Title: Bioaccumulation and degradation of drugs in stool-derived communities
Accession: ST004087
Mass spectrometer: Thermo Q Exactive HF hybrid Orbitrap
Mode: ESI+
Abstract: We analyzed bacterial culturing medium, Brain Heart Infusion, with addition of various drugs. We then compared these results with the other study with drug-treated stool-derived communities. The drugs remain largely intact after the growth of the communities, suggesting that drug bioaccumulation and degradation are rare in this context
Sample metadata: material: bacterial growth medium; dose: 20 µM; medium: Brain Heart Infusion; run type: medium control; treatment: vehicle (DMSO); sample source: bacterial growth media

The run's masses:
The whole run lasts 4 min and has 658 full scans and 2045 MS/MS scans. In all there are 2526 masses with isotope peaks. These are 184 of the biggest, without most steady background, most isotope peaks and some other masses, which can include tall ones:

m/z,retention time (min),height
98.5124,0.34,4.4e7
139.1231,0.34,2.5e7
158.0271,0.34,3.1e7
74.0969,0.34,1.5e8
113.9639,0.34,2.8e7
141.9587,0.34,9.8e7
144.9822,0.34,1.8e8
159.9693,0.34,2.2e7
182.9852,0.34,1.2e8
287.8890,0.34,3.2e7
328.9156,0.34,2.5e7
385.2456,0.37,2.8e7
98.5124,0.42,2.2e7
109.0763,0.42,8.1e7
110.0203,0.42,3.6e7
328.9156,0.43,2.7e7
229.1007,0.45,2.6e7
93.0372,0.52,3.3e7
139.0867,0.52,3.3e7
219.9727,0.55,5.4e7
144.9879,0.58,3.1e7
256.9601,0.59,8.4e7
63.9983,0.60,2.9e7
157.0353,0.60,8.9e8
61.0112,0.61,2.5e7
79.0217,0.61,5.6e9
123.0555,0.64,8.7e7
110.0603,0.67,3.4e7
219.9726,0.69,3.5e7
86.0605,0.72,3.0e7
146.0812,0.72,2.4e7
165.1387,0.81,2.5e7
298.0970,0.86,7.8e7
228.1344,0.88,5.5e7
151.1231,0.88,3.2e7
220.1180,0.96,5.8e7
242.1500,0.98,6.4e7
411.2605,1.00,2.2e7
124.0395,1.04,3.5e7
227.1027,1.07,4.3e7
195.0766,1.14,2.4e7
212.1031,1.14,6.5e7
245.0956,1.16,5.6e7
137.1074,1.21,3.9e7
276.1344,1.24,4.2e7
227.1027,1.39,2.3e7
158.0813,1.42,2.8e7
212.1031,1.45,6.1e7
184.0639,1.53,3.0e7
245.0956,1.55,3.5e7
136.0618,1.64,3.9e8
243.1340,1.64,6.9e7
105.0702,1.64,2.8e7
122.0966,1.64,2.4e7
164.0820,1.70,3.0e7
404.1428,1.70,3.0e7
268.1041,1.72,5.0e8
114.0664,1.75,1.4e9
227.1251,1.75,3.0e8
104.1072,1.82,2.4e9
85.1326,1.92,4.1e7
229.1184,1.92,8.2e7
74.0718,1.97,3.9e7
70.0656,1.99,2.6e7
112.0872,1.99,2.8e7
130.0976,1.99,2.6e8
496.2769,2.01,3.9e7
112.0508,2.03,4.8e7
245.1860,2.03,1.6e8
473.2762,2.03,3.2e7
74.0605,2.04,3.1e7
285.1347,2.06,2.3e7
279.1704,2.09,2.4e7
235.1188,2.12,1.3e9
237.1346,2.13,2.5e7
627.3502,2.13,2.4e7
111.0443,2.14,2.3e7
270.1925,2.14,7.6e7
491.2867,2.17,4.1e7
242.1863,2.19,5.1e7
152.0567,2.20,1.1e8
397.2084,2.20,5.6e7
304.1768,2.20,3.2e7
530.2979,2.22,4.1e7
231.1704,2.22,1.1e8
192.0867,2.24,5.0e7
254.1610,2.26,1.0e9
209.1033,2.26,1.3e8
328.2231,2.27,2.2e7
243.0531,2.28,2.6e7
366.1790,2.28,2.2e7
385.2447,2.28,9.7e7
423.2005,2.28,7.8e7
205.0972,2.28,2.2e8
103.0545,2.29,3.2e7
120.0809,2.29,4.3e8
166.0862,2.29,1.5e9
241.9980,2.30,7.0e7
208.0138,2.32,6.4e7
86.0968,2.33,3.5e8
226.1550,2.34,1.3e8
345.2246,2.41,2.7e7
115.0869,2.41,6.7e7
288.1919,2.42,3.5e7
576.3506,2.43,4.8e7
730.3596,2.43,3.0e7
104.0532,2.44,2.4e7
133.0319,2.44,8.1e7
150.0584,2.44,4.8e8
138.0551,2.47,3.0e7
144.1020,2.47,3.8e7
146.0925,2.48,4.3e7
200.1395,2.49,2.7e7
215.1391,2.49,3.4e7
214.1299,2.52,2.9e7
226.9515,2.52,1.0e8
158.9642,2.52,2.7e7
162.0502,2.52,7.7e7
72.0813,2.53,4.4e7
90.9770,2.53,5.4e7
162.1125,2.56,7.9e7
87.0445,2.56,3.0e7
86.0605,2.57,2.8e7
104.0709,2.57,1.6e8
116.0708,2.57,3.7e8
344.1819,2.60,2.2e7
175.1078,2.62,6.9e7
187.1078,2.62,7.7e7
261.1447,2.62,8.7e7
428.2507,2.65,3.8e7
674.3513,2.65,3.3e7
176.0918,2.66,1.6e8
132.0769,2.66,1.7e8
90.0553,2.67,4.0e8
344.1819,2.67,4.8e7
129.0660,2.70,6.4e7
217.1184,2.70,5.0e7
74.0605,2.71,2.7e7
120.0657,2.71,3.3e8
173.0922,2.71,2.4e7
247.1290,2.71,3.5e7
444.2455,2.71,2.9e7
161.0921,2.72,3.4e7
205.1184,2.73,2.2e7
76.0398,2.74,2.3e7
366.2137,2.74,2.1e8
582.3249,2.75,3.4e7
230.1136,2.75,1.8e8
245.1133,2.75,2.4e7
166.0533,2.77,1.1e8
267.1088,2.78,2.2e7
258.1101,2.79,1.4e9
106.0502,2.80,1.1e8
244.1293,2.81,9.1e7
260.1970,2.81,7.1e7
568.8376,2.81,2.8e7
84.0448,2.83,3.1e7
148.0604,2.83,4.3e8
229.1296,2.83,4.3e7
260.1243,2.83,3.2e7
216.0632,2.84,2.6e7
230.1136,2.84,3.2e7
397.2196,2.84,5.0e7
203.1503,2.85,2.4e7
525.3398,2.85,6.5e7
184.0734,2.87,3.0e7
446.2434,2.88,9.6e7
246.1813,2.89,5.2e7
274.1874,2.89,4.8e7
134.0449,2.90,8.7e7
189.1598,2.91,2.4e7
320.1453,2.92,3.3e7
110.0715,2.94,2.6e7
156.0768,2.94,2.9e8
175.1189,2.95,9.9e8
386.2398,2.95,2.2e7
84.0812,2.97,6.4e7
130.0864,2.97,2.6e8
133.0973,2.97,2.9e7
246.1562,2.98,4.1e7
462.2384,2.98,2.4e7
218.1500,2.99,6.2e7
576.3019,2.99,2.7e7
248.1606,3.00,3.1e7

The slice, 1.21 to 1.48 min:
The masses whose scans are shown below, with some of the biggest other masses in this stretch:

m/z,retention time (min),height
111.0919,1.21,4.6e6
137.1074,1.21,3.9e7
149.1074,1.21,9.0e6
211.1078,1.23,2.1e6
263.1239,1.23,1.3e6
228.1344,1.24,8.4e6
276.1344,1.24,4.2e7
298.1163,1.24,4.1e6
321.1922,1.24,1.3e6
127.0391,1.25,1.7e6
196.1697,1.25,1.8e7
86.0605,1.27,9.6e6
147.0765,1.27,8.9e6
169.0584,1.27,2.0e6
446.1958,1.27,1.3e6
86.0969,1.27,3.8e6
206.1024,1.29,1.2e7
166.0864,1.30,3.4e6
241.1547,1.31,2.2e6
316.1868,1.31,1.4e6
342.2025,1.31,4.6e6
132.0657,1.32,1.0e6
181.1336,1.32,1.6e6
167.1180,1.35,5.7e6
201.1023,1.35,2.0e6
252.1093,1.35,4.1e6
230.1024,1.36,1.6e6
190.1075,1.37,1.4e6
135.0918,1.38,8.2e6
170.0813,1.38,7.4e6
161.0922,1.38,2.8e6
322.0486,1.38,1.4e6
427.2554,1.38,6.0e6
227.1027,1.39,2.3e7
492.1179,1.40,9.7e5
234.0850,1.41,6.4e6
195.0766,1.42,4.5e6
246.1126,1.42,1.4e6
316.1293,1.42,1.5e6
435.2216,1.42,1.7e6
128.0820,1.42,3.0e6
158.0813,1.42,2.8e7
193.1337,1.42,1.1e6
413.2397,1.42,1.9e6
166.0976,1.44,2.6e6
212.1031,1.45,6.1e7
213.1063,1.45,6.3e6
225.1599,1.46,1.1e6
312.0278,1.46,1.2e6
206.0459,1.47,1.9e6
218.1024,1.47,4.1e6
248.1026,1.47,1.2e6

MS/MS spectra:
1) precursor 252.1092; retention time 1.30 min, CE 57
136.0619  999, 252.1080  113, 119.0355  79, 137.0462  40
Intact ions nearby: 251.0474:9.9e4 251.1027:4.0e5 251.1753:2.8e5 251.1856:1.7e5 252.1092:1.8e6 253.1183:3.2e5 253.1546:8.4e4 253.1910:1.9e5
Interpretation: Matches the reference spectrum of Deoxyadenosine. Formula C10H13N5O3, ion [M+H]+, structure Nc1ncnc2c1ncn2C1CC(O)C(CO)O1. Alternative with the same formula: cordycepin (Nc1ncnc2c1ncn2C1OC(CO)CC1O). Class: Nucleosides, nucleotides, and analogues > Purine nucleosides.
Fragment ions:
  252.1080 precursor
  137.0462 C5H5N4O+ loss of C5H9NO2
  136.0619 C5H6N5+ loss of C5H8O3
  119.0355 C5H3N4+ loss of C5H11NO3

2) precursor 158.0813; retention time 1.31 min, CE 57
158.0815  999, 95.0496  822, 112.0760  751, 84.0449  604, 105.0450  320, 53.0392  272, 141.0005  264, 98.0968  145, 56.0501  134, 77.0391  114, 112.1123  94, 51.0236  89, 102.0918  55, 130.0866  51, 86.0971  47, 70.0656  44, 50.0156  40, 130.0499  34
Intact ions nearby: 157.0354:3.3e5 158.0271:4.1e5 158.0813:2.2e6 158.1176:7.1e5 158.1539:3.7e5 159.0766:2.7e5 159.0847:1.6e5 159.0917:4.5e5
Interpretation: Composition C7H12NO3+; not identified further.
Fragment ions:
  158.0815 precursor
  130.0866 C6H12NO2+ loss of CO
  130.0499 C5H8NO3+ loss of C2H4
  112.0760 C6H10NO+ loss of CH2O2
  102.0918 C5H12NO+ loss of C2O2
  95.0496 C6H7O+ loss of CH5NO2
  86.0971 C5H12N+ loss of C2O3
  84.0449 C4H6NO+ loss of C3H6O2
  77.0391 C6H5+
  70.0656 C4H8N+ loss of C3H4O3
  56.0501 C3H6N+ loss of C4H6O3
  53.0392 C4H5+ loss of C3H7NO3
  51.0236 C4H3+ loss of C3H9NO3

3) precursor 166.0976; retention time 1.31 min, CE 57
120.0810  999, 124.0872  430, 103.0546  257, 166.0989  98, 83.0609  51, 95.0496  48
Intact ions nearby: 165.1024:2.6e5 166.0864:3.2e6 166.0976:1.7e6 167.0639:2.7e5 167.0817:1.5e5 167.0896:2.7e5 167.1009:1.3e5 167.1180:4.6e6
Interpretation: C8H12N3O+; most likely C8H11N3O as [M+H]+. No structure assigned. The spectrum may be mixed.

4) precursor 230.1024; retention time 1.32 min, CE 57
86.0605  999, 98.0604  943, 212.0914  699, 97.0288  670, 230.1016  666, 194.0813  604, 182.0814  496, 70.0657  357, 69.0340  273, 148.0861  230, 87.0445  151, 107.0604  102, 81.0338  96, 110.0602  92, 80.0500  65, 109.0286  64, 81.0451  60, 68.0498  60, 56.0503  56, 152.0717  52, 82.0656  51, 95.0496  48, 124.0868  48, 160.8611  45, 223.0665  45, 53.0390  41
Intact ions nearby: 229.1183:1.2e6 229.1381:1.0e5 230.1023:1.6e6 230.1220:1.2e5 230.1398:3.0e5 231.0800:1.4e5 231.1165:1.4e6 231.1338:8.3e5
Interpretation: Composition C10H16NO5+; not identified further.
Candidates for C10H17NO6 [M+H-H2O]+, with the chance of each:
  1-[(2,3,4,5-tetrahydroxyoxan-2-yl)methyl]pyrrolidin-2-one, O=C1CCCN1CC1(O)OCC(O)C(O)C1O, p=0.21
  O=C1CCCN1CC1(O)OC(CO)C(O)C1O (in silico), p=0.08
  something else, p=0.71
Fragment ions:
  230.1016 precursor
  212.0914 C10H14NO4+ loss of H2O
  194.0813 C10H12NO3+ loss of 2 H2O
  182.0814 C9H12NO3+ loss of CH4O2
  152.0717 C8H10NO2+ loss of C2H6O3
  110.0602 C6H8NO+ loss of C4H8O4
  109.0286 C6H5O2+ loss of C4H11NO3
  98.0604 C5H8NO+ loss of C5H8O4
  97.0288 C5H5O2+ loss of C5H11NO3
  95.0496 C6H7O+ loss of C4H9NO4
  87.0445 C4H7O2+ loss of C6H9NO3
  86.0605 C4H8NO+ loss of C6H8O4
  82.0656 C5H8N+ loss of C5H8O5
  81.0338 C5H5O+ loss of C5H11NO4
  80.0500 C5H6N+ loss of C5H10O5
  70.0657 C4H8N+ loss of C6H8O5
  69.0340 C4H5O+ loss of C6H11NO4
  68.0498 C4H6N+ loss of C6H10O5
  56.0503 C3H6N+ loss of C7H10O5
  53.0390 C4H5+ loss of C6H11NO5

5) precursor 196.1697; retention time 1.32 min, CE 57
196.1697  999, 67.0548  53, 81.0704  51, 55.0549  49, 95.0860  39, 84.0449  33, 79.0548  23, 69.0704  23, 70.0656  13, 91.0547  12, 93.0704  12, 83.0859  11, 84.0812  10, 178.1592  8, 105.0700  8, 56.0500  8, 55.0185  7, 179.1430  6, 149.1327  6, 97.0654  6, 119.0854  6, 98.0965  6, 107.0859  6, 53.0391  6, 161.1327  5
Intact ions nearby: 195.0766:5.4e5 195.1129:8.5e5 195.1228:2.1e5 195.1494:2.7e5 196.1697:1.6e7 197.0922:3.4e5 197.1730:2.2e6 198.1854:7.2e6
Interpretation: C12H22NO+; most likely C12H21NO as [M+H]+. No structure assigned.
Candidates for C12H21NO [M+H]+, with the chance of each:
  5-[(E)-oct-1-enyl]pyrrolidin-2-one, CCCCCCC=CC1CCC(=O)N1, p=0.16
  something else, p=0.84
Fragment ions:
  196.1697 precursor
  179.1430 C12H19O+ loss of NH3
  178.1592 C12H20N+ loss of H2O
  161.1327 C12H17+ loss of H2O + NH3
  149.1327 C11H17+ loss of CH5NO
  119.0854 C9H11+
  107.0859 C8H11+ loss of C4H11NO
  105.0700 C8H9+
  98.0965 C6H12N+ loss of C6H10O
  97.0654 C6H9O+ loss of C6H13N
  95.0860 C7H11+ loss of C5H11NO
  93.0704 C7H9+ loss of C5H13NO
  91.0547 C7H7+
  84.0812 C5H10N+ loss of C7H12O
  84.0449 C4H6NO+ loss of C8H16
  83.0859 C6H11+ loss of C6H11NO
  81.0704 C6H9+ loss of C6H13NO
  79.0548 C6H7+ loss of C6H15NO
  70.0656 C4H8N+ loss of C8H14O
  69.0704 C5H9+ loss of C7H13NO
  67.0548 C5H7+ loss of C7H15NO
  56.0500 C3H6N+ loss of C9H16O
  55.0549 C4H7+ loss of C8H15NO
  55.0185 C3H3O+ loss of C9H19N
  53.0391 C4H5+ loss of C8H17NO

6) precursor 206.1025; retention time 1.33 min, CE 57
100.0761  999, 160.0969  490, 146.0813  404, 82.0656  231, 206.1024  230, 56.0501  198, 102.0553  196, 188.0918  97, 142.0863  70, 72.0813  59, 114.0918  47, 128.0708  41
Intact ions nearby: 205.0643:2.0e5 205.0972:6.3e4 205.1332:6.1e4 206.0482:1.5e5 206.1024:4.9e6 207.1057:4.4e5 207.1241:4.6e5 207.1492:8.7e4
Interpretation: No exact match. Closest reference: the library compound, CC(=O)OC(C)C(NC(C)C(O)O)C(=O)O ([M+H]+ 236.1129), shifted by -30.0106 (-CH2O). 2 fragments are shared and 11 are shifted. That gives C8H15NO5 ([M+H]+). The scaffold is a hypothesis.
Fragment ions:
  206.1024 precursor
  188.0918 C8H14NO4+ loss of H2O
  160.0969 C7H14NO3+ loss of CH2O2
  146.0813 C6H12NO3+ loss of C2H4O2
  142.0863 C7H12NO2+ loss of CH2O2 + H2O
  128.0708 C6H10NO2+ loss of C2H6O3
  102.0553 C4H8NO2+ loss of C4H8O3
  100.0761 C5H10NO+ loss of C3H6O4
  82.0656 C5H8N+ loss of C3H8O5
  56.0501 C3H6N+ loss of C5H10O5

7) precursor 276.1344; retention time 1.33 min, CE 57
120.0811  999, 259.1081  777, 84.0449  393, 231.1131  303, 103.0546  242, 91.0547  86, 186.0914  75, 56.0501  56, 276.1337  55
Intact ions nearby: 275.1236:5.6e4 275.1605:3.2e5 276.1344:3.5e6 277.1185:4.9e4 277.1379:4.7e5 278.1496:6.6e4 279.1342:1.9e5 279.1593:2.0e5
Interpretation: Composition C14H18N3O3+; not identified further. Class: Carboxylic acids and derivatives.
Fragment ions:
  276.1337 precursor
  259.1081 C14H15N2O3+ loss of NH3
  231.1131 C13H15N2O2+ loss of CH3NO
  186.0914 C12H12NO+ loss of C2H6N2O2
  120.0811 C8H10N+ loss of C6H8N2O3
  103.0546 C8H7+ loss of C6H11N3O3
  91.0547 C7H7+ loss of C7H11N3O3
  84.0449 C4H6NO+ loss of C10H12N2O2
  56.0501 C3H6N+

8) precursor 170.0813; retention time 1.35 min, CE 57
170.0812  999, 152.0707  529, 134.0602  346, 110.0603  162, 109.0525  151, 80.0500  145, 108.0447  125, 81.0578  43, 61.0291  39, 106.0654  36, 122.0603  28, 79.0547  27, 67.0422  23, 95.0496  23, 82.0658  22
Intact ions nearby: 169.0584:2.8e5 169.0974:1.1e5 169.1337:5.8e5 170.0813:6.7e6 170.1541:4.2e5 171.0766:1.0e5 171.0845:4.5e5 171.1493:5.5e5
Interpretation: C8H12NO3+; most likely C8H11NO3 as [M+H]+. No structure assigned. Class: Pyridines and derivatives.
Candidates for C8H11NO3 [M+H]+, with the chance of each:
  pyridoxine, Cc1ncc(CO)c(CO)c1O, p=0.37
  something else, p=0.63
Fragment ions:
  170.0812 precursor
  152.0707 C8H10NO2+ loss of H2O
  134.0602 C8H8NO+ loss of 2 H2O
  122.0603 C7H8NO+ loss of CH4O2
  110.0603 C6H8NO+ loss of C2H4O2
  109.0525 C6H7NO+•
  108.0447 C6H6NO+ loss of C2H6O2
  106.0654 C7H8N+ loss of CH2O2 + H2O
  95.0496 C6H7O+ loss of C2H5NO2
  82.0658 C5H8N+ loss of C3H4O3
  80.0500 C5H6N+ loss of C3H6O3
  79.0547 C6H7+ loss of C2H5NO3
  61.0291 C2H5O2+ loss of C6H7NO

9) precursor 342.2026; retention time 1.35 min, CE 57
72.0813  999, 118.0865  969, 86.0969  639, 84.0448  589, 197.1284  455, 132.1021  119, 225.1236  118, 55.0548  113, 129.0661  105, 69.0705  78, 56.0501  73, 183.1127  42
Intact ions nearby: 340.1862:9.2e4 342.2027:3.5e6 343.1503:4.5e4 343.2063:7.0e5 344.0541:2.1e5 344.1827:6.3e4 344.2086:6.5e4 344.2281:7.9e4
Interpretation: Composition C16H28N3O5+; not identified further. Class: Polypeptides.
Candidates, with the chance of each:
  Glu-Ile-Val, CCC(C)C(NC(=O)C(N)CCC(=O)O)C(=O)NC(C(=O)O)C(C)C as [M+H-H2O]+, p=0.11
  CCC(C)C(NC(=O)C1CCC(=O)N1)C(=O)NC(C(=O)O)C(C)C as [M+H]+ (in silico), p=0.09
  something else, p=0.80
Fragment ions:
  225.1236 C11H17N2O3+ loss of C5H11NO2
  197.1284 C10H17N2O2+ loss of C6H11NO3
  183.1127 C9H15N2O2+ loss of C7H13NO3
  132.1021 C6H14NO2+
  129.0661 C5H9N2O2+
  118.0865 C5H12NO2+
  86.0969 C5H12N+
  84.0448 C4H6NO+
  72.0813 C4H10N+
  69.0705 C5H9+
  56.0501 C3H6N+
  55.0548 C4H7+

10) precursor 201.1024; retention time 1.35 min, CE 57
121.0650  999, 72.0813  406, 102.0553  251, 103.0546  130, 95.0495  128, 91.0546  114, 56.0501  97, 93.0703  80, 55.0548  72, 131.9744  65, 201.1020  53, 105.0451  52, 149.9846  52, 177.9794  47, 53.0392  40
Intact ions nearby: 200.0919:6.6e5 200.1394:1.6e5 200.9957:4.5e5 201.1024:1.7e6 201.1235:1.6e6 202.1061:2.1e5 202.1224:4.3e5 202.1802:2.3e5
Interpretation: Tentative composition C12H13N2O+. The spectrum may be mixed.
Fragment ions:
  201.1020 precursor
  121.0650 C8H9O+ loss of C4H4N2
  105.0451 C6H5N2+ loss of C6H8O
  103.0546 C8H7+ loss of C4H6N2O
  95.0495 C6H7O+ loss of C6H6N2
  93.0703 C7H9+ loss of C5H4N2O
  91.0546 C7H7+ loss of C5H6N2O
  56.0501 C3H6N+ loss of C9H7NO
  55.0548 C4H7+ loss of C8H6N2O
  53.0392 C4H5+ loss of C8H8N2O

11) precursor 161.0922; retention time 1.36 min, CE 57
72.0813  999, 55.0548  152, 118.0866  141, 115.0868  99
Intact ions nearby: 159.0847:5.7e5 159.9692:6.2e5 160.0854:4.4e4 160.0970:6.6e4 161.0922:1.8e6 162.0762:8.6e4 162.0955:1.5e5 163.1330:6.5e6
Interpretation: Likely N-carbamoyl-valine, CC(C)C(NC(N)=O)C(=O)O (C6H12N2O3, [M+H]+). Class: Carboxylic acids and derivatives.
Candidates for C6H12N2O3 [M+H]+, with the chance of each:
  N-carbamoyl-valine, CC(C)C(NC(N)=O)C(=O)O, p=0.80
  something else, p=0.20
Fragment ions:
  118.0866 C5H12NO2+ loss of HNCO
  115.0868 C5H11N2O+ loss of CH2O2
  72.0813 C4H10N+ valine immonium
  55.0548 C4H7+ loss of C2H6N2O3

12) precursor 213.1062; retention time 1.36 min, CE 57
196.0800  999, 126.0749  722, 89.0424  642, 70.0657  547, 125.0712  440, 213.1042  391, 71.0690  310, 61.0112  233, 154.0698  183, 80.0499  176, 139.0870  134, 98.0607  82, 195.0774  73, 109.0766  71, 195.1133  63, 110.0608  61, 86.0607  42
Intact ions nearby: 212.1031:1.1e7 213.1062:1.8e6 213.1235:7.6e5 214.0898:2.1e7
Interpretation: Composition C9H14N3O3+; not identified further. The selected precursor is its M+1 isotope peak.

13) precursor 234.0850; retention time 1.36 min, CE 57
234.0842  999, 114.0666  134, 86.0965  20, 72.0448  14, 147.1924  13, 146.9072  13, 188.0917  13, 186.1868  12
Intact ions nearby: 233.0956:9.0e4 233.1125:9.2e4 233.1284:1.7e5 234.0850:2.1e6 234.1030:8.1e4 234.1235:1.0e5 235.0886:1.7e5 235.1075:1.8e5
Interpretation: C9H13N3NaO3+; most likely C9H13N3O3 as [M+Na]+. No structure assigned. This ion alone may not settle the call.
Fragment ions:
  234.0842 precursor
  114.0666 C4H8N3O+ loss of C5H5NaO2
  86.0965 C5H12N+ loss of C4HN2NaO3
  72.0448 C3H6NO+ loss of C6H7N2NaO2

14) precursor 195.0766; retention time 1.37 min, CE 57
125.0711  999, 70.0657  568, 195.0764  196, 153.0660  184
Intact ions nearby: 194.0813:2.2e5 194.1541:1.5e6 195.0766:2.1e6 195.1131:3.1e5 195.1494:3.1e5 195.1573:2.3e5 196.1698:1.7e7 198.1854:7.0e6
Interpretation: Composition C9H11N2O3+; not identified further.
Fragment ions:
  195.0764 precursor
  153.0660 C7H9N2O2+ loss of C2H2O
  125.0711 C6H9N2O+ loss of C3H2O2
  70.0657 C4H8N+ loss of C5H3NO3

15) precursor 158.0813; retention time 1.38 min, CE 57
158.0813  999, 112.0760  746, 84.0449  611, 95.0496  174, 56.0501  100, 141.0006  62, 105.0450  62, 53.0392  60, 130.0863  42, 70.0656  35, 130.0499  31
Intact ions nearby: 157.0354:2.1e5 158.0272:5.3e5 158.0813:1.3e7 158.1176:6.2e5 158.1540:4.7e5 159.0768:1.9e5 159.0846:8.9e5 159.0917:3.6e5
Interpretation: Composition C7H12NO3+; not identified further.
Fragment ions:
  158.0813 precursor
  130.0863 C6H12NO2+ loss of CO
  130.0499 C5H8NO3+ loss of C2H4
  112.0760 C6H10NO+ loss of CH2O2
  95.0496 C6H7O+ loss of CH5NO2
  84.0449 C4H6NO+ loss of C3H6O2
  70.0656 C4H8N+ loss of C3H4O3
  56.0501 C3H6N+ loss of C4H6O3
  53.0392 C4H5+ loss of C3H7NO3

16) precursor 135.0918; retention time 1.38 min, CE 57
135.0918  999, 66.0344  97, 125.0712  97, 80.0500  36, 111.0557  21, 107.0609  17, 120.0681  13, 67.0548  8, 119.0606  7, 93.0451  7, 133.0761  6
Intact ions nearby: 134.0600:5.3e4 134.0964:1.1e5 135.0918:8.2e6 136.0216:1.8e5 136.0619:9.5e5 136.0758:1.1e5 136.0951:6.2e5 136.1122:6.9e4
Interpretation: C8H11N2+; most likely C8H10N2 as [M+H]+. No structure assigned.
Candidates for C8H10N2 [M+H]+, with the chance of each:
  5,6,7,8-tetrahydroquinoxaline, c1cnc2c(n1)CCCC2, p=0.13
  2-Allyl-6-methylpyrazine, C=CCc1cncc(C)n1, p=0.06
  something else, p=0.81
Fragment ions:
  135.0918 precursor
  120.0681 C7H8N2+•
  119.0606 C7H7N2+ loss of CH4
  107.0609 C6H7N2+ loss of C2H4
  93.0451 C5H5N2+ loss of C3H6
  80.0500 C5H6N+ loss of C3H5N
  67.0548 C5H7+ loss of C3H4N2
  66.0344 C4H4N+ loss of C4H7N

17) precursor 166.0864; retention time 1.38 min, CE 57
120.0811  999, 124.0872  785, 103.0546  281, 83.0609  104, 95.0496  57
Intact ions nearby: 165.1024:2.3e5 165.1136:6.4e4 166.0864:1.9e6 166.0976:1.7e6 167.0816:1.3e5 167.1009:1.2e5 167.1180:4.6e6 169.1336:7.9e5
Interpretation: C9H11NO2, seen as [M+H]+; assigned to Phenylalanine, NC(Cc1ccccc1)C(=O)O.
Candidates for C9H11NO2 [M+H]+, with the chance of each:
  Phenylalanine, NC(Cc1ccccc1)C(=O)O, p=0.93
  something else, p=0.07
Fragment ions:
  120.0811 C8H10N+ phenylalanine immonium
  103.0546 C8H7+ loss of CH5NO2
  95.0496 C6H7O+ loss of C3H5NO

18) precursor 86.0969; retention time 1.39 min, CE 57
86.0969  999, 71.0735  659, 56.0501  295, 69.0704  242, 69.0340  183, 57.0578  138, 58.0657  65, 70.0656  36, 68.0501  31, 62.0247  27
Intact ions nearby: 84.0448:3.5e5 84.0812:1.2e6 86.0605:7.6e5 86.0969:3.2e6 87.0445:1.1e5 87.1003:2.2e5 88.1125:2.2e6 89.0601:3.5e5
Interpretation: Composition C5H12N+; not identified further.
Fragment ions:
  86.0969 precursor
  70.0656 C4H8N+ loss of CH4
  69.0704 C5H9+ loss of NH3
  58.0657 C3H8N+ loss of C2H4
  56.0501 C3H6N+ loss of C2H6

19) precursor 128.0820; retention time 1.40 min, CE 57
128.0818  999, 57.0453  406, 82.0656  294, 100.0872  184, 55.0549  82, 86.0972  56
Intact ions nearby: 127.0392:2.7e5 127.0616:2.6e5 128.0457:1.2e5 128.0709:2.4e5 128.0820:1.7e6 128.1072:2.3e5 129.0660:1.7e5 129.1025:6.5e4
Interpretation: Composition C5H10N3O+; not identified further.
Candidates for C5H9N3O [M+H]+, with the chance of each:
  2-imino-1,5-dimethylimidazolidin-4-one, CC1C(=O)NC(=N)N1C, p=0.08
  2-imino-1,3-dimethylimidazolidin-4-one, CN1CC(=O)N(C)C1=N, p=0.06
  5-methyl-2-methyliminoimidazolidin-4-one, CN=C1NC(=O)C(C)N1, p=0.05
  something else, p=0.81
Fragment ions:
  128.0818 precursor
  100.0872 C4H10N3+ loss of CO
  57.0453 C2H5N2+ loss of C3H5NO
  55.0549 C4H7+ loss of CH3N3O

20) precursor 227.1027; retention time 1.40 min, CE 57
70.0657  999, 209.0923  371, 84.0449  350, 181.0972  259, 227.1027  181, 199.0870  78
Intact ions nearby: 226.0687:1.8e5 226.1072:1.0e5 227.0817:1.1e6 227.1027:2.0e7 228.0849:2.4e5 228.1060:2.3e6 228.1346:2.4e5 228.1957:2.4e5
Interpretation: Tentatively Cyclo(Pro-Glu), O=C(O)CCC1NC(=O)C2CCCN2C1=O or a related isomer (C10H14N2O4, [M+H]+).
Fragment ions:
  227.1027 precursor
  209.0923 C10H13N2O3+ loss of H2O
  181.0972 C9H13N2O2+ loss of CH2O2
  84.0449 C4H6NO+ loss of C6H9NO3
  70.0657 C4H8N+ loss of C6H7NO4

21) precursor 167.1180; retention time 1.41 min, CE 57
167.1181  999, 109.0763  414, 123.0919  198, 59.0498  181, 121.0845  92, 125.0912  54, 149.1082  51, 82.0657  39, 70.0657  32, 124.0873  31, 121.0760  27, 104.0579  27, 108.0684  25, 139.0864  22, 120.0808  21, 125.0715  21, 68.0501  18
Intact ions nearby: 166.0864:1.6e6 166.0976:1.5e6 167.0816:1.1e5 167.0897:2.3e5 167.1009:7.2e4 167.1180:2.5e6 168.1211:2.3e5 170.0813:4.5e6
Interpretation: Composition C9H15N2O+; not identified further.
Fragment ions:
  167.1181 precursor
  149.1082 C9H13N2+ loss of H2O
  139.0864 C7H11N2O+ loss of C2H4
  125.0715 C6H9N2O+ loss of C3H6
  123.0919 C7H11N2+ loss of C2H4O
  121.0760 C7H9N2+ loss of C2H6O
  120.0808 C8H10N+ loss of CH5NO
  109.0763 C6H9N2+ loss of C3H6O
  82.0657 C5H8N+ loss of C4H7NO
  70.0657 C4H8N+ loss of C5H7NO
  68.0501 C4H6N+ loss of C5H9NO
  59.0498 C3H7O+ loss of C6H8N2

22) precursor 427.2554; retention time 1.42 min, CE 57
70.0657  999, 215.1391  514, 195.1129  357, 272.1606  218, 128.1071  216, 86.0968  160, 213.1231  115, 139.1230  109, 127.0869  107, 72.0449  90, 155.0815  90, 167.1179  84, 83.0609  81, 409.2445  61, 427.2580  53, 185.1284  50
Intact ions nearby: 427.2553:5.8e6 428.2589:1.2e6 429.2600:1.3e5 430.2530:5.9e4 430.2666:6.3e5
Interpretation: C20H35N4O6+; most likely C20H34N4O6 as [M+H]+. No structure assigned. Class: Polypeptides.
Candidates for C20H34N4O6 [M+H]+, with the chance of each:
  CC(=O)NC(CC(C)C)C(=O)NCC(=O)N1CCCC1C(=O)NC(C(=O)O)C(C)C (in silico), p=0.12
  something else, p=0.88
Fragment ions:
  427.2580 precursor
  272.1606 C12H22N3O4+ loss of C8H13NO2
  215.1391 C10H19N2O3+
  213.1231 C10H17N2O3+
  195.1129 C10H15N2O2+
  185.1284 C9H17N2O2+
  167.1179 C9H15N2O+
  155.0815 C7H11N2O2+
  139.1230 C8H15N2+
  128.1071 C7H14NO+
  127.0869 C6H11N2O+
  86.0968 C5H12N+
  83.0609 C4H7N2+
  72.0449 C3H6NO+
  70.0657 C4H8N+

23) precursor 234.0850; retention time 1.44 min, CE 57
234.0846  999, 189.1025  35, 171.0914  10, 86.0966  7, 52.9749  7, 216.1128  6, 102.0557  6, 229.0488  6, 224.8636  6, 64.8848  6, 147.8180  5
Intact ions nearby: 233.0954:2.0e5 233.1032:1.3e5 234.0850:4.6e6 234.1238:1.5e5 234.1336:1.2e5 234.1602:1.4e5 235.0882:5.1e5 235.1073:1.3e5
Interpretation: Composition C9H13N3NaO3+; not identified further. This ion alone may not settle the call.

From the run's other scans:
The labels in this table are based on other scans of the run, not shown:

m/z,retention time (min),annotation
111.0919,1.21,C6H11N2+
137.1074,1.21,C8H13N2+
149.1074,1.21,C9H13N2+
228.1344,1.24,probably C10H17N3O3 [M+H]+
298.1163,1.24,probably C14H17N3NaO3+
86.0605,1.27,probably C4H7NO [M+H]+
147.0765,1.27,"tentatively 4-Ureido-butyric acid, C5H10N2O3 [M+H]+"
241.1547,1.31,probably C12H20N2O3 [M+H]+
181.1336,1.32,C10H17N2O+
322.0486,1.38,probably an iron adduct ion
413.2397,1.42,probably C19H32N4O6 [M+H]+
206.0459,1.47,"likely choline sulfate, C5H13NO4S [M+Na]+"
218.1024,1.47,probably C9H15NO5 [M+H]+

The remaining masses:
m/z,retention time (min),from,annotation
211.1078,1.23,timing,probably [M+H-NH3]+ of the molecule that gives 228.1344 (C10H17N3O3)
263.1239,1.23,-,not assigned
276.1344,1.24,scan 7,C14H18N3O3+
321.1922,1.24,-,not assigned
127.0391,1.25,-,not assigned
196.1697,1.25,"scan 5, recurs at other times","probably C12H21NO [M+H]+ (perhaps background, or a peak's tail)"
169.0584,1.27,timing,probably [M+Na]+ of the molecule that gives 147.0765 (tentatively 4-Ureido-butyric acid)
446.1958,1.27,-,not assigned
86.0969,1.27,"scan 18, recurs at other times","C5H12N+ (perhaps background, or a peak's tail)"
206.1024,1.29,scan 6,probably C8H15NO5 [M+H]+
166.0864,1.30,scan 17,"Phenylalanine, C9H11NO2 [M+H]+"
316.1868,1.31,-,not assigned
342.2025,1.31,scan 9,C16H28N3O5+
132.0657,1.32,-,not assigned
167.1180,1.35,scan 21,C9H15N2O+
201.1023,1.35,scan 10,tentatively C12H13N2O+ (the spectrum may be mixed)
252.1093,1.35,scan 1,"putatively Deoxyadenosine or an isomer, C10H13N5O3 [M+H]+"
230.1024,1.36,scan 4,C10H16NO5+
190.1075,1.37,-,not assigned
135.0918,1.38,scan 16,probably C8H10N2 [M+H]+
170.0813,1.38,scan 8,probably C8H11NO3 [M+H]+
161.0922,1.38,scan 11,"likely N-carbamoyl-valine, C6H12N2O3 [M+H]+"
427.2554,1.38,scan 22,probably C20H34N4O6 [M+H]+
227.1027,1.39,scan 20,"tentatively Cyclo(Pro-Glu) or an isomer, C10H14N2O4 [M+H]+"
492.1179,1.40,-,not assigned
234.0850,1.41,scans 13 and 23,probably C9H13N3O3 [M+Na]+
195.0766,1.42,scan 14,C9H11N2O3+
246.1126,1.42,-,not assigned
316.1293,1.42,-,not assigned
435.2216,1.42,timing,probably [M+Na]+ of the molecule that gives 413.2397 (C19H32N4O6)
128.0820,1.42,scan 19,C5H10N3O+
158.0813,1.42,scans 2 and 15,C7H12NO3+
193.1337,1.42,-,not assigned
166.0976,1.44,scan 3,probably C8H11N3O [M+H]+ (the spectrum may be mixed)
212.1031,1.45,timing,probably [M+H]+ of the molecule that gives 234.0850 (C9H13N3O3)
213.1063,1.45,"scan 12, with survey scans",probably an isotope peak of 212.1031
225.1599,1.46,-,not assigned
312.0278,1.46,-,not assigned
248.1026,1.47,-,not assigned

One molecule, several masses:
- At 1.24 min, 2 masses probably come from one molecule, C10H17N3O3: 228.1344 [M+H]+ and 211.1078 [M+H-NH3]+.
- At 1.27 min, 2 masses probably come from one molecule, tentatively 4-Ureido-butyric acid (C5H10N2O3): 147.0765 [M+H]+ and 169.0584 [M+Na]+.
- At 1.41 min, 2 masses probably come from one molecule, C9H13N3O3: 234.0850 [M+Na]+ and 212.1031 [M+H]+.
- At 1.42 min, 2 masses probably come from one molecule, C19H32N4O6: 413.2397 [M+H]+ and 435.2216 [M+Na]+.